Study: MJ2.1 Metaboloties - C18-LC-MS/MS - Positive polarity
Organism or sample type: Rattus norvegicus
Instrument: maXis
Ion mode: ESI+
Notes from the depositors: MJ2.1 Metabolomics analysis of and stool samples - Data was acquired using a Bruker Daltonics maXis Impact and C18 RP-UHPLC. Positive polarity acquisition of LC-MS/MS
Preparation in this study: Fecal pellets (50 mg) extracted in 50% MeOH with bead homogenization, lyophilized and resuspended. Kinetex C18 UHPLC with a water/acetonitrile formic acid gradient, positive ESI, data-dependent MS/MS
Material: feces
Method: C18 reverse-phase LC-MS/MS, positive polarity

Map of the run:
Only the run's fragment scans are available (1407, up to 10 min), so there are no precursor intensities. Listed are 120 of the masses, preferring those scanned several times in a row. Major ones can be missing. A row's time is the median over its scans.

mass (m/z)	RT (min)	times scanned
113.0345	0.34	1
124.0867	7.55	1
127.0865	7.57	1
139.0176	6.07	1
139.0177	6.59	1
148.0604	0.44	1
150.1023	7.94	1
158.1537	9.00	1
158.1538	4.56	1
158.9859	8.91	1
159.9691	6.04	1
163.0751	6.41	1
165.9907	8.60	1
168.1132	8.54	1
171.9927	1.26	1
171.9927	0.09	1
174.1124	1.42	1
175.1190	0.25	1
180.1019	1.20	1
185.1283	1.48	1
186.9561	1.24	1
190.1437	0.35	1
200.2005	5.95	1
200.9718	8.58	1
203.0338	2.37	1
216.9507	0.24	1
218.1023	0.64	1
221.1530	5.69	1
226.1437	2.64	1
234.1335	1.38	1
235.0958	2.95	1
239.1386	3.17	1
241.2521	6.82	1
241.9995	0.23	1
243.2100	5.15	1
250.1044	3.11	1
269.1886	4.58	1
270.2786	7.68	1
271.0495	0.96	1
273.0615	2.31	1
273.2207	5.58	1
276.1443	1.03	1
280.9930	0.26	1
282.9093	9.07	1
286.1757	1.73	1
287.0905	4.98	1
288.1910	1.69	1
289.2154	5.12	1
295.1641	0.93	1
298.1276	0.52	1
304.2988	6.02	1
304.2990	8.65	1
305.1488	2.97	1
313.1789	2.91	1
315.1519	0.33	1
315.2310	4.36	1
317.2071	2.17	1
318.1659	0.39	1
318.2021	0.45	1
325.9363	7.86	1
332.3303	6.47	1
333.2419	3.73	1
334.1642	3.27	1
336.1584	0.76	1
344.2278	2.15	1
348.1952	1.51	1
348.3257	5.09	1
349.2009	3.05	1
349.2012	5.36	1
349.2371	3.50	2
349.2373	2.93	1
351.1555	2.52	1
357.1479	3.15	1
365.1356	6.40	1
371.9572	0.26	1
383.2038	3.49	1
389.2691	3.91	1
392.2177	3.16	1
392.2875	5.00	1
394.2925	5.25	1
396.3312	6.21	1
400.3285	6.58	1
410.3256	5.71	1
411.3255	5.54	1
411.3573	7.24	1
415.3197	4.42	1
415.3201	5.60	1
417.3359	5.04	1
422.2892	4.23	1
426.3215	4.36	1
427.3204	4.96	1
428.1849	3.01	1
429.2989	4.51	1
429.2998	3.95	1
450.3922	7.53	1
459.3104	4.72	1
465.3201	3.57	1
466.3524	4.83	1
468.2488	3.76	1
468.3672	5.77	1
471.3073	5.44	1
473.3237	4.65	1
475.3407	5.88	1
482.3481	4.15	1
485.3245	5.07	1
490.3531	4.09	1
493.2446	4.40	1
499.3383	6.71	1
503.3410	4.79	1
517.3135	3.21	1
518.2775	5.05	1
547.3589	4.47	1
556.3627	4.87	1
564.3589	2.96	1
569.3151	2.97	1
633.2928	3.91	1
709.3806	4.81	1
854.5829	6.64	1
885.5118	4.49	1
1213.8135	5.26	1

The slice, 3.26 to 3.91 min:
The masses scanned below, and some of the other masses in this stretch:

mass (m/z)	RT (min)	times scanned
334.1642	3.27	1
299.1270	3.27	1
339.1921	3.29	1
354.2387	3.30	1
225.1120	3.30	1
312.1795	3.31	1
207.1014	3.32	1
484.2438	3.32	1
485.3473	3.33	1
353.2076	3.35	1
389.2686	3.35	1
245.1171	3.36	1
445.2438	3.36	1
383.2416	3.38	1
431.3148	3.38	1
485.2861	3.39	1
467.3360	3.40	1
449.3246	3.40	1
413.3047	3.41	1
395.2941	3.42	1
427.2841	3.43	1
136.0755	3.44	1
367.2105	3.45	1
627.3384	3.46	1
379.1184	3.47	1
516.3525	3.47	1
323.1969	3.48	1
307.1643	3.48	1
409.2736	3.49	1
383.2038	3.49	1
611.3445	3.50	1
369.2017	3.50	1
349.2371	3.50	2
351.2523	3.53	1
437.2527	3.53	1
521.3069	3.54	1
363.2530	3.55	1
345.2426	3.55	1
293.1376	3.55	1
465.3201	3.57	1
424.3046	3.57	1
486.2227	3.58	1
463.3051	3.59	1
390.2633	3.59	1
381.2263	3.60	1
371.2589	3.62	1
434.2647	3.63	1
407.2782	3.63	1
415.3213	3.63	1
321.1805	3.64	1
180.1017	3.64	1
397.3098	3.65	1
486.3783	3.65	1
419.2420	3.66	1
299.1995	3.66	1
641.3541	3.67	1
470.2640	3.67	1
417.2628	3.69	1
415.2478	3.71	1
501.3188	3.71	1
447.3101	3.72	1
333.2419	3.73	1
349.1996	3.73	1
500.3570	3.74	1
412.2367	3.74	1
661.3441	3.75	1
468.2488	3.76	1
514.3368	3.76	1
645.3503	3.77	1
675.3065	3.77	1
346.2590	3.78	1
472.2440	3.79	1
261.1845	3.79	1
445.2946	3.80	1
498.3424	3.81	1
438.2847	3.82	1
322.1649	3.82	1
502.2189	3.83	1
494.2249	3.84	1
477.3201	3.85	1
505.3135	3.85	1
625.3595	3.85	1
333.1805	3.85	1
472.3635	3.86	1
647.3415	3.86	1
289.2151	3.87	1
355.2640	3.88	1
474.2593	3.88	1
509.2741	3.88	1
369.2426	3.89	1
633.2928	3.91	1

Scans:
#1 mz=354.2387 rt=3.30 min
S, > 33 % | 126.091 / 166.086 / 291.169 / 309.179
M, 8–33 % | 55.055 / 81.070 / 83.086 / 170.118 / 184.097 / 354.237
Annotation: Composition C18H32N3O4+; not identified further. Estimated probability 0.96.
Annotated peaks:
- 354.237 precursor
- 309.179 C16H25N2O4+
- 291.169 C16H23N2O3+
- 184.097 C9H14NO3+
- 170.118 C9H16NO2+
- 166.086 C9H12NO2+
- 126.091 C7H12NO+
- 83.086 C6H11+
- 81.070 C6H9+
- 55.055 C4H7+

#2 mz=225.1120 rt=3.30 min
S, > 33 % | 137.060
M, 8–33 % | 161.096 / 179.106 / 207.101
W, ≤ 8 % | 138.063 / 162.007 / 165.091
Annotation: Likely formula C12H16O4 ([M+H]+, ion C12H17O4+). Estimated probability 0.97.
Annotated peaks:
- 207.101 C12H15O3+
- 179.106 C11H15O2+
- 161.096 C11H13O+
- 137.060 C8H9O2+

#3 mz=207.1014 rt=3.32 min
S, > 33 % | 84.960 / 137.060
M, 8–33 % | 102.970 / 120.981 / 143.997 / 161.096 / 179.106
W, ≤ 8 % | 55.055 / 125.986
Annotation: Comes out with scan 2, and the two masses fit one molecule, C12H16O4, as [M+H]+ there and [M+H-H2O]+ here. So this ion is probably C12H15O3+.
Annotated peaks:
- 179.106 C11H15O2+
- 161.096 C11H13O+
- 137.060 C8H9O2+
- 55.055 C4H7+

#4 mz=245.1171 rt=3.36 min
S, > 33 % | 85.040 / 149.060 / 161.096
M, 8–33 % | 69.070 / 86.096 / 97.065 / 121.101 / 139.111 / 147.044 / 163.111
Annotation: Low-mass fragments fit 121.101 C9H13+, 86.096 C5H12N+, 85.040 C3H5N2O+, 69.070 C5H9+. No formula scored well. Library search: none.

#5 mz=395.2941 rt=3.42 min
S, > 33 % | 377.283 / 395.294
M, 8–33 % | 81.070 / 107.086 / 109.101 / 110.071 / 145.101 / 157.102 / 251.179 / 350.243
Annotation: Composition C27H39O2+; not identified further. Estimated probability 0.99.
Annotated peaks:
- 395.294 precursor
- 377.283 C27H37O+
- 251.179 C19H23+
- 157.102 C12H13+
- 145.101 C11H13+
- 109.101 C8H13+
- 107.086 C8H11+
- 81.070 C6H9+

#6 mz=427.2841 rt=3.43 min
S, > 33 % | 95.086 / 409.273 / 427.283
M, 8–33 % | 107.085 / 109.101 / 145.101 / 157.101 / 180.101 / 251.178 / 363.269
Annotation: The ion is best explained as C27H39O4+.
Annotated peaks:
- 427.283 precursor
- 409.273 C27H37O3+
- 363.269 C26H35O+
- 251.178 C19H23+
- 157.101 C12H13+
- 145.101 C11H13+
- 109.101 C8H13+
- 107.085 C8H11+
- 95.086 C7H11+

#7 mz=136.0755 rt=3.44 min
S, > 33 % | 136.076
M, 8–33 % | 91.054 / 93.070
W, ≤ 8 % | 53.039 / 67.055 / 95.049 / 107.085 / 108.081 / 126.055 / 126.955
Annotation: Composition C8H10NO+; not identified further. Estimated probability 1.00.
Annotated peaks:
- 136.076 precursor
- 108.081 C7H10N+
- 95.049 C6H7O+
- 93.070 C7H9+
- 91.054 C7H7+
- 67.055 C5H7+
- 53.039 C4H5+

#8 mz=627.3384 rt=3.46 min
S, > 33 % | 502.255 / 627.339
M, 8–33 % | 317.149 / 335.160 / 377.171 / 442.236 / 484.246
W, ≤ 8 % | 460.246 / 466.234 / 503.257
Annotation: Likely formula C33H46N4O8 ([M+H]+, ion C33H47N4O8+). Estimated probability 0.91.
Annotated peaks:
- 627.339 precursor
- 502.255 C26H36N3O7+
- 466.234 C26H32N3O5+
- 377.171 C19H25N2O6+
- 335.160 C17H23N2O5+
- 317.149 C17H21N2O4+

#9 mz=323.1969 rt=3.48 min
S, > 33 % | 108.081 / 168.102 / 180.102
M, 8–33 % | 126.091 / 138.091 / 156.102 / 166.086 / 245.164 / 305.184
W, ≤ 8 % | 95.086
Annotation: Best ion formula, uncertain: C17H27N2O4+. Estimated probability 0.64.
Annotated peaks:
- 245.164 C15H21N2O+
- 180.102 C10H14NO2+
- 168.102 C9H14NO2+
- 166.086 C9H12NO2+
- 156.102 C8H14NO2+
- 138.091 C8H12NO+
- 126.091 C7H12NO+
- 108.081 C7H10N+
- 95.086 C7H11+

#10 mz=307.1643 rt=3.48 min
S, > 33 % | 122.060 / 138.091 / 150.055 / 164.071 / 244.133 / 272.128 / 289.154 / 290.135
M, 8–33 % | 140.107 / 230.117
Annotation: Composition C16H23N2O4+; not identified further. Estimated probability 0.98.
Annotated peaks:
- 289.154 C16H21N2O3+
- 272.128 C16H18NO3+
- 244.133 C15H18NO2+
- 230.117 C14H16NO2+
- 164.071 C9H10NO2+
- 150.055 C8H8NO2+
- 140.107 C8H14NO+
- 138.091 C8H12NO+
- 122.060 C7H8NO+

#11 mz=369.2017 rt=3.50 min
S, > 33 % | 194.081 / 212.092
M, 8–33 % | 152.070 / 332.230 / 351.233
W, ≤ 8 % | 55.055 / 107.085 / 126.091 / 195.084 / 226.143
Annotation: Ranked ion formulas (unconfirmed): C18H29N2O6+ 0.29. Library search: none.

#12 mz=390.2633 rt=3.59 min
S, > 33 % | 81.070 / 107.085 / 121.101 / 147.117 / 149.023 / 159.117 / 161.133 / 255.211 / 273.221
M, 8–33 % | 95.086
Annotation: Composition C23H36NO4+; not identified further. Estimated probability 0.99.
Annotated peaks:
- 273.221 C19H29O+
- 255.211 C19H27+
- 161.133 C12H17+
- 159.117 C12H15+
- 149.023 C8H5O3+
- 147.117 C11H15+
- 121.101 C9H13+
- 107.085 C8H11+
- 95.086 C7H11+
- 81.070 C6H9+

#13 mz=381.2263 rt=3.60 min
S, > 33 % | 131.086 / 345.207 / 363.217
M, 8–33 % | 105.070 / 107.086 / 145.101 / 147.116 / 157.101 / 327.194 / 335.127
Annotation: Best ion formula, uncertain: C21H33O6+. Estimated probability 0.78.
Annotated peaks:
- 363.217 C21H31O5+
- 345.207 C21H29O4+
- 327.194 C21H27O3+
- 157.101 C12H13+
- 147.116 C11H15+
- 145.101 C11H13+
- 131.086 C10H11+
- 107.086 C8H11+
- 105.070 C8H9+

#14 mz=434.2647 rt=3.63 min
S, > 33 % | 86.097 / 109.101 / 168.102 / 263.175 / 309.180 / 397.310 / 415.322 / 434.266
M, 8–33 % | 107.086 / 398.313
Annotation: Composition C23H36N3O5+; not identified further. This scan alone may not settle the call. Estimated probability 0.91.
Annotated peaks:
- 434.266 precursor
- 309.180 C16H25N2O4+
- 263.175 C15H23N2O2+
- 168.102 C9H14NO2+
- 109.101 C8H13+
- 107.086 C8H11+
- 86.097 C5H12N+

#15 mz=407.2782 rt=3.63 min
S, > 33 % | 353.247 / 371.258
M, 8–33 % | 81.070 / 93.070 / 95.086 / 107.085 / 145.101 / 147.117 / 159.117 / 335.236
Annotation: Likely formula C24H38O5 ([M+H]+, ion C24H39O5+). Estimated probability 0.92. Likely class: Steroids and steroid derivatives.
Annotated peaks:
- 371.258 C24H35O3+
- 353.247 C24H33O2+
- 335.236 C24H31O+
- 159.117 C12H15+
- 147.117 C11H15+
- 145.101 C11H13+
- 107.085 C8H11+
- 95.086 C7H11+
- 93.070 C7H9+
- 81.070 C6H9+

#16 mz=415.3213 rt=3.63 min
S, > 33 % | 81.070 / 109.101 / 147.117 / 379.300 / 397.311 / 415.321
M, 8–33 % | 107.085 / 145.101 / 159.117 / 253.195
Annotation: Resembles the [M+H]+ spectrum of 7-Oxocholesterol (CC(C)CCCC(C)C1CCC2C3C(=O)C=C4CC(O)CCC4(C)C3CCC12C, m/z 401.3414); the precursor differs by +O -H2. So [M+H]+ of C27H42O3. The scaffold is a hypothesis.
Annotated peaks:
- 415.321 precursor
- 397.311 C27H41O2+
- 379.300 C27H39O+
- 253.195 C19H25+
- 159.117 C12H15+
- 147.117 C11H15+
- 145.101 C11H13+
- 109.101 C8H13+
- 107.085 C8H11+
- 81.070 C6H9+

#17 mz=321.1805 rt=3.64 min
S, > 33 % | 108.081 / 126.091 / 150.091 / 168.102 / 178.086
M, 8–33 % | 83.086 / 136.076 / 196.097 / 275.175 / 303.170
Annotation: Composition C17H25N2O4+; not identified further. Estimated probability 1.00.
Annotated peaks:
- 303.170 C17H23N2O3+
- 275.175 C16H23N2O2+
- 196.097 C10H14NO3+
- 178.086 C10H12NO2+
- 168.102 C9H14NO2+
- 150.091 C9H12NO+
- 136.076 C8H10NO+
- 126.091 C7H12NO+
- 108.081 C7H10N+
- 83.086 C6H11+

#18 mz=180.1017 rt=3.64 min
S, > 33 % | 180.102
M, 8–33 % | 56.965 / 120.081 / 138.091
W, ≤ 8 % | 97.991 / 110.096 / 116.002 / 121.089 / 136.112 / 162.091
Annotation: Composition C10H14NO2+; not identified further. Estimated probability 0.99.
Annotated peaks:
- 180.102 precursor
- 162.091 C10H12NO+
- 138.091 C8H12NO+
- 136.112 C9H14N+
- 121.089 C8H11N+•
- 120.081 C8H10N+
- 110.096 C7H12N+

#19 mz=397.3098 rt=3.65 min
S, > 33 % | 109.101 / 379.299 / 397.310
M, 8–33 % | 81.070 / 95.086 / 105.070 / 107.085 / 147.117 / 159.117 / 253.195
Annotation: Elutes with scan 16, and the two masses fit one molecule, C27H42O3, as [M+H]+ there and [M+H-H2O]+ here. So this ion is probably C27H41O2+.
Annotated peaks:
- 397.310 precursor
- 379.299 C27H39O+
- 253.195 C19H25+
- 159.117 C12H15+
- 147.117 C11H15+
- 109.101 C8H13+
- 107.085 C8H11+
- 105.070 C8H9+
- 95.086 C7H11+
- 81.070 C6H9+

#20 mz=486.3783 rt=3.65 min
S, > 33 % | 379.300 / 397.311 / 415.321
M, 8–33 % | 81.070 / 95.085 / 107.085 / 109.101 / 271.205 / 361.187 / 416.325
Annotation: Likely formula C27H48O6 ([M+NH4]+, ion C27H52NO6+). Estimated probability 0.95.
Annotated peaks:
- 415.321 C27H43O3+
- 397.311 C27H41O2+
- 109.101 C8H13+
- 107.085 C8H11+
- 95.085 C7H11+
- 81.070 C6H9+

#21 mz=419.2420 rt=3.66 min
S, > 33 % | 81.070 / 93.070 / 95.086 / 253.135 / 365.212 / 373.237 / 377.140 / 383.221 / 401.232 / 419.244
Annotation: Composition C24H35O6+; not identified further. Estimated probability 0.98.
Annotated peaks:
- 419.244 precursor
- 401.232 C24H33O5+
- 383.221 C24H31O4+
- 373.237 C23H33O4+
- 365.212 C24H29O3+
- 95.086 C7H11+
- 93.070 C7H9+
- 81.070 C6H9+

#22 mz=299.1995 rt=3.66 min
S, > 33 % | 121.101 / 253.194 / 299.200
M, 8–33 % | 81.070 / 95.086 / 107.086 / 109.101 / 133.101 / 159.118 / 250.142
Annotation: Precursor ion composition C20H27O2+; no structure assigned.
Annotated peaks:
- 299.200 precursor
- 253.194 C19H25+
- 133.101 C10H13+
- 121.101 C9H13+
- 109.101 C8H13+
- 107.086 C8H11+
- 95.086 C7H11+
- 81.070 C6H9+

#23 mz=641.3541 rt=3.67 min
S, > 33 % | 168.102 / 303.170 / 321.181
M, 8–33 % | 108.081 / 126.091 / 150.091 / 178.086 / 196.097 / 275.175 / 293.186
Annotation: Composition C34H49N4O8+; not identified further. Another ion of the same compound would help confirm this. Estimated probability 0.90.
Annotated peaks:
- 321.181 C17H25N2O4+
- 303.170 C17H23N2O3+
- 293.186 C16H25N2O3+
- 275.175 C16H23N2O2+
- 196.097 C10H14NO3+
- 178.086 C10H12NO2+
- 168.102 C9H14NO2+
- 150.091 C9H12NO+
- 126.091 C7H12NO+
- 108.081 C7H10N+

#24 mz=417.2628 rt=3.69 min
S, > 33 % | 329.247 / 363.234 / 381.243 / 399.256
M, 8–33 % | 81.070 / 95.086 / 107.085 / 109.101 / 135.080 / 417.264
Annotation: Composition C25H37O5+; not identified further. Estimated probability 1.00.
Annotated peaks:
- 417.264 precursor
- 381.243 C25H33O3+
- 329.247 C22H33O2+
- 135.080 C9H11O+
- 109.101 C8H13+
- 107.085 C8H11+
- 95.086 C7H11+
- 81.070 C6H9+

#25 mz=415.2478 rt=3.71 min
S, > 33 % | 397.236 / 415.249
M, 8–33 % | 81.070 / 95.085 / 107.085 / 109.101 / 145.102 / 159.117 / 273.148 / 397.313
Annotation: Composition C25H35O5+; not identified further. Estimated probability 0.98.
Annotated peaks:
- 415.249 precursor
- 397.236 C25H33O4+
- 273.148 C17H21O3+
- 159.117 C12H15+
- 145.102 C11H13+
- 109.101 C8H13+
- 107.085 C8H11+
- 95.085 C7H11+
- 81.070 C6H9+

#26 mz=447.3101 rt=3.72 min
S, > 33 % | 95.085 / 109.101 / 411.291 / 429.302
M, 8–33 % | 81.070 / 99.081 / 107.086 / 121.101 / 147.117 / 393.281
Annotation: Composition C27H43O5+; not identified further. Estimated probability 1.00. Likely class: Steroids and steroid derivatives.
Annotated peaks:
- 429.302 C27H41O4+
- 411.291 C27H39O3+
- 147.117 C11H15+
- 121.101 C9H13+
- 109.101 C8H13+
- 107.086 C8H11+
- 99.081 C6H11O+
- 95.085 C7H11+
- 81.070 C6H9+

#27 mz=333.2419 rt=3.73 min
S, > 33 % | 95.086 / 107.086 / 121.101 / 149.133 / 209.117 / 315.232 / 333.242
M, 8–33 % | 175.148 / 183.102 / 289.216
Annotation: Likely formula C21H32O3 ([M+H]+, ion C21H33O3+). Estimated probability 0.83.
Chance of each structure for C21H32O3 [M+H]+:
- Alfaxalone, CC(=O)C1CCC2C3CCC4CC(O)CCC4(C)C3C(=O)CC12C 0.24
- CC(=O)C1CCC2C3CCC4CCC(O)CC4(C)C3C(=O)CC12C 0.06
- CC(=O)C1CCC2C3CCC4CCCC(O)C4(C)C3C(=O)CC12C 0.05
- CC(=O)C1CCC2C3CCC4CC(O)C(=O)CC4(C)C3CCC12C 0.05
- CC(=O)C1CCC2(C)C(CCC3C4CCC(=O)OC4(C)CCC32)C1 (in silico) 0.03
- not listed 0.57
Annotated peaks:
- 333.242 precursor
- 315.232 C21H31O2+
- 289.216 C19H29O2+
- 209.117 C12H17O3+
- 183.102 C10H15O3+
- 175.148 C13H19+
- 149.133 C11H17+
- 121.101 C9H13+
- 107.086 C8H11+
- 95.086 C7H11+

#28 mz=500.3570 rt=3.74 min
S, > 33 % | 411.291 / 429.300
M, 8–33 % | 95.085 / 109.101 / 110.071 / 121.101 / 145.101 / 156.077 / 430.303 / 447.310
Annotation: Likely formula C27H46O7 ([M+NH4]+, ion C27H50NO7+). Estimated probability 0.93. Likely class: Steroids and steroid derivatives.
Annotated peaks:
- 447.310 C27H43O5+
- 429.300 C27H41O4+
- 411.291 C27H39O3+
- 145.101 C11H13+
- 121.101 C9H13+
- 109.101 C8H13+
- 95.085 C7H11+

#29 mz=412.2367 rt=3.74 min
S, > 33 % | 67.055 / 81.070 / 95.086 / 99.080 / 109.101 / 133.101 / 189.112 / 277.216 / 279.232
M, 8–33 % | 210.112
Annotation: Composition C18H38NO7S+; not identified further. Estimated probability 0.90.
Annotated peaks:
- 210.112 C11H16NO3+
- 189.112 C9H17O4+
- 133.101 C10H13+
- 109.101 C8H13+
- 99.080 C6H11O+
- 95.086 C7H11+
- 81.070 C6H9+
- 67.055 C5H7+

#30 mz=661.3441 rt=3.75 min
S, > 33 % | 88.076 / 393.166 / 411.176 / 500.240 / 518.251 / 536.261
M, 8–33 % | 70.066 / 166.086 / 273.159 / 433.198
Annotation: Low-mass fragments fit 88.076 C4H10NO+, 70.066 C4H8N+. No formula scored well. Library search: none.

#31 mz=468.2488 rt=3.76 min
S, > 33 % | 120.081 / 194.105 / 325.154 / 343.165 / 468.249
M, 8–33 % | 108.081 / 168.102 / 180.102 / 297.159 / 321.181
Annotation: Best ion formula, uncertain: C26H34N3O5+. Estimated probability 0.77.
Annotated peaks:
- 468.249 precursor
- 343.165 C19H23N2O4+
- 325.154 C19H21N2O3+
- 321.181 C17H25N2O4+
- 297.159 C18H21N2O2+
- 194.105 C10H14N2O2+•
- 180.102 C10H14NO2+
- 168.102 C9H14NO2+
- 120.081 C8H10N+
- 108.081 C7H10N+

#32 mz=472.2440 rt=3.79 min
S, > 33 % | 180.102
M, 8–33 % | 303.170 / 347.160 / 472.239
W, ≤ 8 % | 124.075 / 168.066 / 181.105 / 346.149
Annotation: Composition C25H34N3O6+; not identified further. Another ion of the same compound would help confirm this. Estimated probability 0.91.
Annotated peaks:
- 472.239 precursor
- 347.160 C18H23N2O5+
- 303.170 C17H23N2O3+
- 180.102 C10H14NO2+
- 168.066 C8H10NO3+
- 124.075 C7H10NO+

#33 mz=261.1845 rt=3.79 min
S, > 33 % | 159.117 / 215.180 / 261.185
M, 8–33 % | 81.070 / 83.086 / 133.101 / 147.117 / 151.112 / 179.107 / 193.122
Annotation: Likely formula C17H24O2 ([M+H]+, ion C17H25O2+). Estimated probability 0.70.
Annotated peaks:
- 261.185 precursor
- 215.180 C16H23+
- 193.122 C12H17O2+
- 179.107 C11H15O2+
- 159.117 C12H15+
- 151.112 C10H15O+
- 147.117 C11H15+
- 133.101 C10H13+
- 83.086 C6H11+
- 81.070 C6H9+

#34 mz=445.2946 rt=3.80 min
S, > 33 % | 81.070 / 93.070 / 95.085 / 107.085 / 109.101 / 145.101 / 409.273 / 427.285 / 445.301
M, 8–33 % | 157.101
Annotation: Level 3: related to the [M+H]+ ion of 9-acetyl-17-hydroxy-10,14-dimethyl-20-oxahexacyclo[11.9.0.0<2,10>.0<4,9>.0<14, 19>.0<19,21>]docosane, CC(=O)C12CCCCC1CC1C3CC4OC45CC(O)CCC5(C)C3CCC12C, with +C2H2O2 (+58.0055 Da). So [M+H]+ of C27H40O5. The scaffold is a hypothesis.
Annotated peaks:
- 427.285 C27H39O4+
- 409.273 C27H37O3+
- 157.101 C12H13+
- 145.101 C11H13+
- 109.101 C8H13+
- 107.085 C8H11+
- 95.085 C7H11+
- 93.070 C7H9+
- 81.070 C6H9+

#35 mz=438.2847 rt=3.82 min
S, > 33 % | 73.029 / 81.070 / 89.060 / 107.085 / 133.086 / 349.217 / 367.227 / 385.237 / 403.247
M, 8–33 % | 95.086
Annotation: Composition C24H40NO6+; not identified further. Estimated probability 0.99.
Annotated peaks:
- 403.247 C24H35O5+
- 385.237 C24H33O4+
- 367.227 C24H31O3+
- 349.217 C24H29O2+
- 107.085 C8H11+
- 95.086 C7H11+
- 81.070 C6H9+
- 73.029 C3H5O2+

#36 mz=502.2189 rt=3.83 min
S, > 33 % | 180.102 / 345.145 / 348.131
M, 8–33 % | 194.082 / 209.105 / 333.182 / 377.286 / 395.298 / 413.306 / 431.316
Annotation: Ranked ion formulas (unconfirmed): C23H37NO9P+ 0.18. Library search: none.

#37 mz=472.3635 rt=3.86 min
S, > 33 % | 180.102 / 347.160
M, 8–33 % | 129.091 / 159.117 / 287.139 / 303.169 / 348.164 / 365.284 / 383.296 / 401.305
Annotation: Best ion formula, uncertain: C26H50NO6+. Estimated probability 0.52.
Annotated peaks:
- 401.305 C26H41O3+
- 383.296 C26H39O2+
- 180.102 C10H14NO2+
- 159.117 C12H15+
- 129.091 C7H13O2+

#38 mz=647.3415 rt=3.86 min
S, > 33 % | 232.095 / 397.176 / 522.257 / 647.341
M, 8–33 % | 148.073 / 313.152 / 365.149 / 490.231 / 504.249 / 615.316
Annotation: Likely formula C34H48N4O7 ([M+Na]+, ion C34H48N4NaO7+). Estimated probability 0.81.
Annotated peaks:
- 647.341 precursor
- 615.316 C33H44N4NaO6+
- 490.231 C26H33N3NaO5+
- 313.152 C16H22N2NaO3+
- 232.095 C11H15NNaO3+
- 148.073 C7H11NNaO+

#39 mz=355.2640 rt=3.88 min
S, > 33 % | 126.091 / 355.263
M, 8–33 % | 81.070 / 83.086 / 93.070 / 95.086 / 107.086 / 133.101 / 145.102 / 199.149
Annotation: Composition C24H35O2+; not identified further. This scan alone may not settle the call. Estimated probability 0.93.
Chance of each structure for C24H38O4 [M+H-2H2O]+:
- Apocholic acid, CC(CCC(=O)O)C1CCC2=C3CCC4CC(O)CCC4(C)C3CC(O)C21C 0.27
- CC(CCC(=O)O)C1CCC2C3C(O)CC4CCC=CC4(C)C3CC(O)C12C 0.09
- not listed 0.64
Annotated peaks:
- 355.263 precursor
- 199.149 C15H19+
- 145.102 C11H13+
- 133.101 C10H13+
- 107.086 C8H11+
- 95.086 C7H11+
- 93.070 C7H9+
- 83.086 C6H11+
- 81.070 C6H9+

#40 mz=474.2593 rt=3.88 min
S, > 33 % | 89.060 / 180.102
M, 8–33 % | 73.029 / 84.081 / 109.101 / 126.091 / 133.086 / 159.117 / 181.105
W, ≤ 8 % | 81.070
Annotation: Low-mass fragments fit 159.117 C12H15+, 133.086 C6H13O3+, 126.091 C7H12NO+, 109.101 C8H13+, 89.060 C4H9O2+, 84.081 C5H10N+, 81.070 C6H9+, 73.029 C3H5O2+. Possible markers: 133.086 (polyethylene glycol unit), 89.060 (polyethylene glycol unit). Ranked ion formulas (unconfirmed): C25H36N3O6+ 0.26. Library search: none.

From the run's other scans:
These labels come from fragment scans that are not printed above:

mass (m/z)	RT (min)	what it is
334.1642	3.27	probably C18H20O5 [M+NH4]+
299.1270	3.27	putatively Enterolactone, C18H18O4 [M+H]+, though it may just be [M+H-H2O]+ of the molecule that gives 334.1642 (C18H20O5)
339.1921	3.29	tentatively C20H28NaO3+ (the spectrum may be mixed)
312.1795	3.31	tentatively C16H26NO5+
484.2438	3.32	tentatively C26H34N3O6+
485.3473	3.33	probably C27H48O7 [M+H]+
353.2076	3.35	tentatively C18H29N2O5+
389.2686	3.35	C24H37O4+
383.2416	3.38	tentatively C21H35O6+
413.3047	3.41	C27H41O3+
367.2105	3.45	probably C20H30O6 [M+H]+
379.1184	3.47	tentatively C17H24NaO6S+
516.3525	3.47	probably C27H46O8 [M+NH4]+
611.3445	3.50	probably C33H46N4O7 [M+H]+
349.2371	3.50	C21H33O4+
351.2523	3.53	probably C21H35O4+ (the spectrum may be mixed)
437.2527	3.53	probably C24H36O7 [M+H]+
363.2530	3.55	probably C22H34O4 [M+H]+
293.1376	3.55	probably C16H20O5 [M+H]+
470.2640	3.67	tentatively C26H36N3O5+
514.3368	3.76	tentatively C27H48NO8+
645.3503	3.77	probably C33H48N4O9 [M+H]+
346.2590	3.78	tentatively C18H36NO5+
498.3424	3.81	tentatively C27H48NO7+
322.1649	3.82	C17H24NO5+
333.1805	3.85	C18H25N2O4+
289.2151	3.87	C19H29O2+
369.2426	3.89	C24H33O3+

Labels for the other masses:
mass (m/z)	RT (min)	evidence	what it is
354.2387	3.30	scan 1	C18H32N3O4+
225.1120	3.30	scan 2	probably C12H16O4 [M+H]+
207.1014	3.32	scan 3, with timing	probably [M+H-H2O]+ of the molecule that gives 225.1120 (C12H16O4)
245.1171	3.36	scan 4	no label
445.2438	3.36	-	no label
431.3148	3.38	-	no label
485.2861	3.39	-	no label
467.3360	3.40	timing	probably [M+H-H2O]+ of the molecule that gives 485.3473 (C27H48O7)
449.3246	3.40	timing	probably [M+H-2H2O]+ of the molecule that gives 485.3473 (C27H48O7)
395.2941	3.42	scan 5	C27H39O2+
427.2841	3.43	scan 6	C27H39O4+
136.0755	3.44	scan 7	C8H10NO+
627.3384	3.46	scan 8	probably C33H46N4O8 [M+H]+
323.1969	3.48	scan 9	tentatively C17H27N2O4+
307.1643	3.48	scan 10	C16H23N2O4+
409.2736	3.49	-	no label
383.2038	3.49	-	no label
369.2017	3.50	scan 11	no label
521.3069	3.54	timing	probably [M+Na]+ of the molecule that gives 516.3525 (C27H46O8)
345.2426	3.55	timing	probably [M+H-H2O]+ of the molecule that gives 363.2530 (C22H34O4)
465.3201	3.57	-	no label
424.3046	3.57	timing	probably [M+NH4]+ of the molecule that gives 407.2782 (C24H38O5)
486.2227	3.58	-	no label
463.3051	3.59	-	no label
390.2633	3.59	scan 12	C23H36NO4+
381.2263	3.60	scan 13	tentatively C21H33O6+
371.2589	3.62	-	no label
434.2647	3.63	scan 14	probably C23H36N3O5+
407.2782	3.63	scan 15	probably C24H38O5 [M+H]+
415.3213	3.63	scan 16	probably C27H42O3 [M+H]+
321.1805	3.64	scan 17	C17H25N2O4+
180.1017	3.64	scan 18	C10H14NO2+
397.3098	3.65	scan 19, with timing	probably [M+H-H2O]+ of the molecule that gives 415.3213 (C27H42O3)
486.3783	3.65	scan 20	probably C27H48O6 [M+NH4]+
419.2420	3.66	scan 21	C24H35O6+
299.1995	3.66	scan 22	C20H27O2+
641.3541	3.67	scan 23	probably C34H49N4O8+
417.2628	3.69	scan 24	C25H37O5+
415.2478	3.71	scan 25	C25H35O5+
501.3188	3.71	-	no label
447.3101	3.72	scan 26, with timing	probably [M+H-2H2O]+ of the molecule that gives 500.3570 (C27H46O7)
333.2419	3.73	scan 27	probably C21H32O3 [M+H]+
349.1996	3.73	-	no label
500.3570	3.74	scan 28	probably C27H46O7 [M+NH4]+
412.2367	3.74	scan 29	C18H38NO7S+
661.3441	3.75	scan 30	no label
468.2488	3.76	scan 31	tentatively C26H34N3O5+
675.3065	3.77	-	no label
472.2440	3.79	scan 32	probably C25H34N3O6+
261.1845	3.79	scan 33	probably C17H24O2 [M+H]+
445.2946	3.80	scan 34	probably C27H40O5 [M+H]+
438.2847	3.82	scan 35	C24H40NO6+
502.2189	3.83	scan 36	no label
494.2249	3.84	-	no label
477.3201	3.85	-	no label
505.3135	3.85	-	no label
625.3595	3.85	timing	probably [M+H]+ of the molecule that gives 647.3415 (C34H48N4O7)
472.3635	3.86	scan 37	tentatively C26H50NO6+
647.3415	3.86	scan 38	probably C34H48N4O7 [M+Na]+
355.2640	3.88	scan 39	probably C24H35O2+
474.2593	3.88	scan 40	no label
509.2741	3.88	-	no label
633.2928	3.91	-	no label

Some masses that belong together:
- At 3.30 min, 2 masses probably come from one molecule, C12H16O4: 225.1120 [M+H]+ and 207.1014 [M+H-H2O]+.
- At 3.33 min, 3 masses probably come from one molecule, C27H48O7: 485.3473 [M+H]+, 467.3360 [M+H-H2O]+ and 449.3246 [M+H-2H2O]+.
- At 3.47 min, 2 masses probably come from one molecule, C27H46O8: 516.3525 [M+NH4]+ and 521.3069 [M+Na]+.
- At 3.55 min, 2 masses probably come from one molecule, C22H34O4: 363.2530 [M+H]+ and 345.2426 [M+H-H2O]+.
- At 3.63 min, 2 masses probably come from one molecule, C24H38O5: 407.2782 [M+H]+ and 424.3046 [M+NH4]+.
- At 3.63 min, 2 masses probably come from one molecule, C27H42O3: 415.3213 [M+H]+ and 397.3098 [M+H-H2O]+.
- At 3.74 min, 2 masses probably come from one molecule, C27H46O7: 500.3570 [M+NH4]+ and 447.3101 [M+H-2H2O]+.
- At 3.86 min, 2 masses probably come from one molecule, C34H48N4O7: 647.3415 [M+Na]+ and 625.3595 [M+H]+.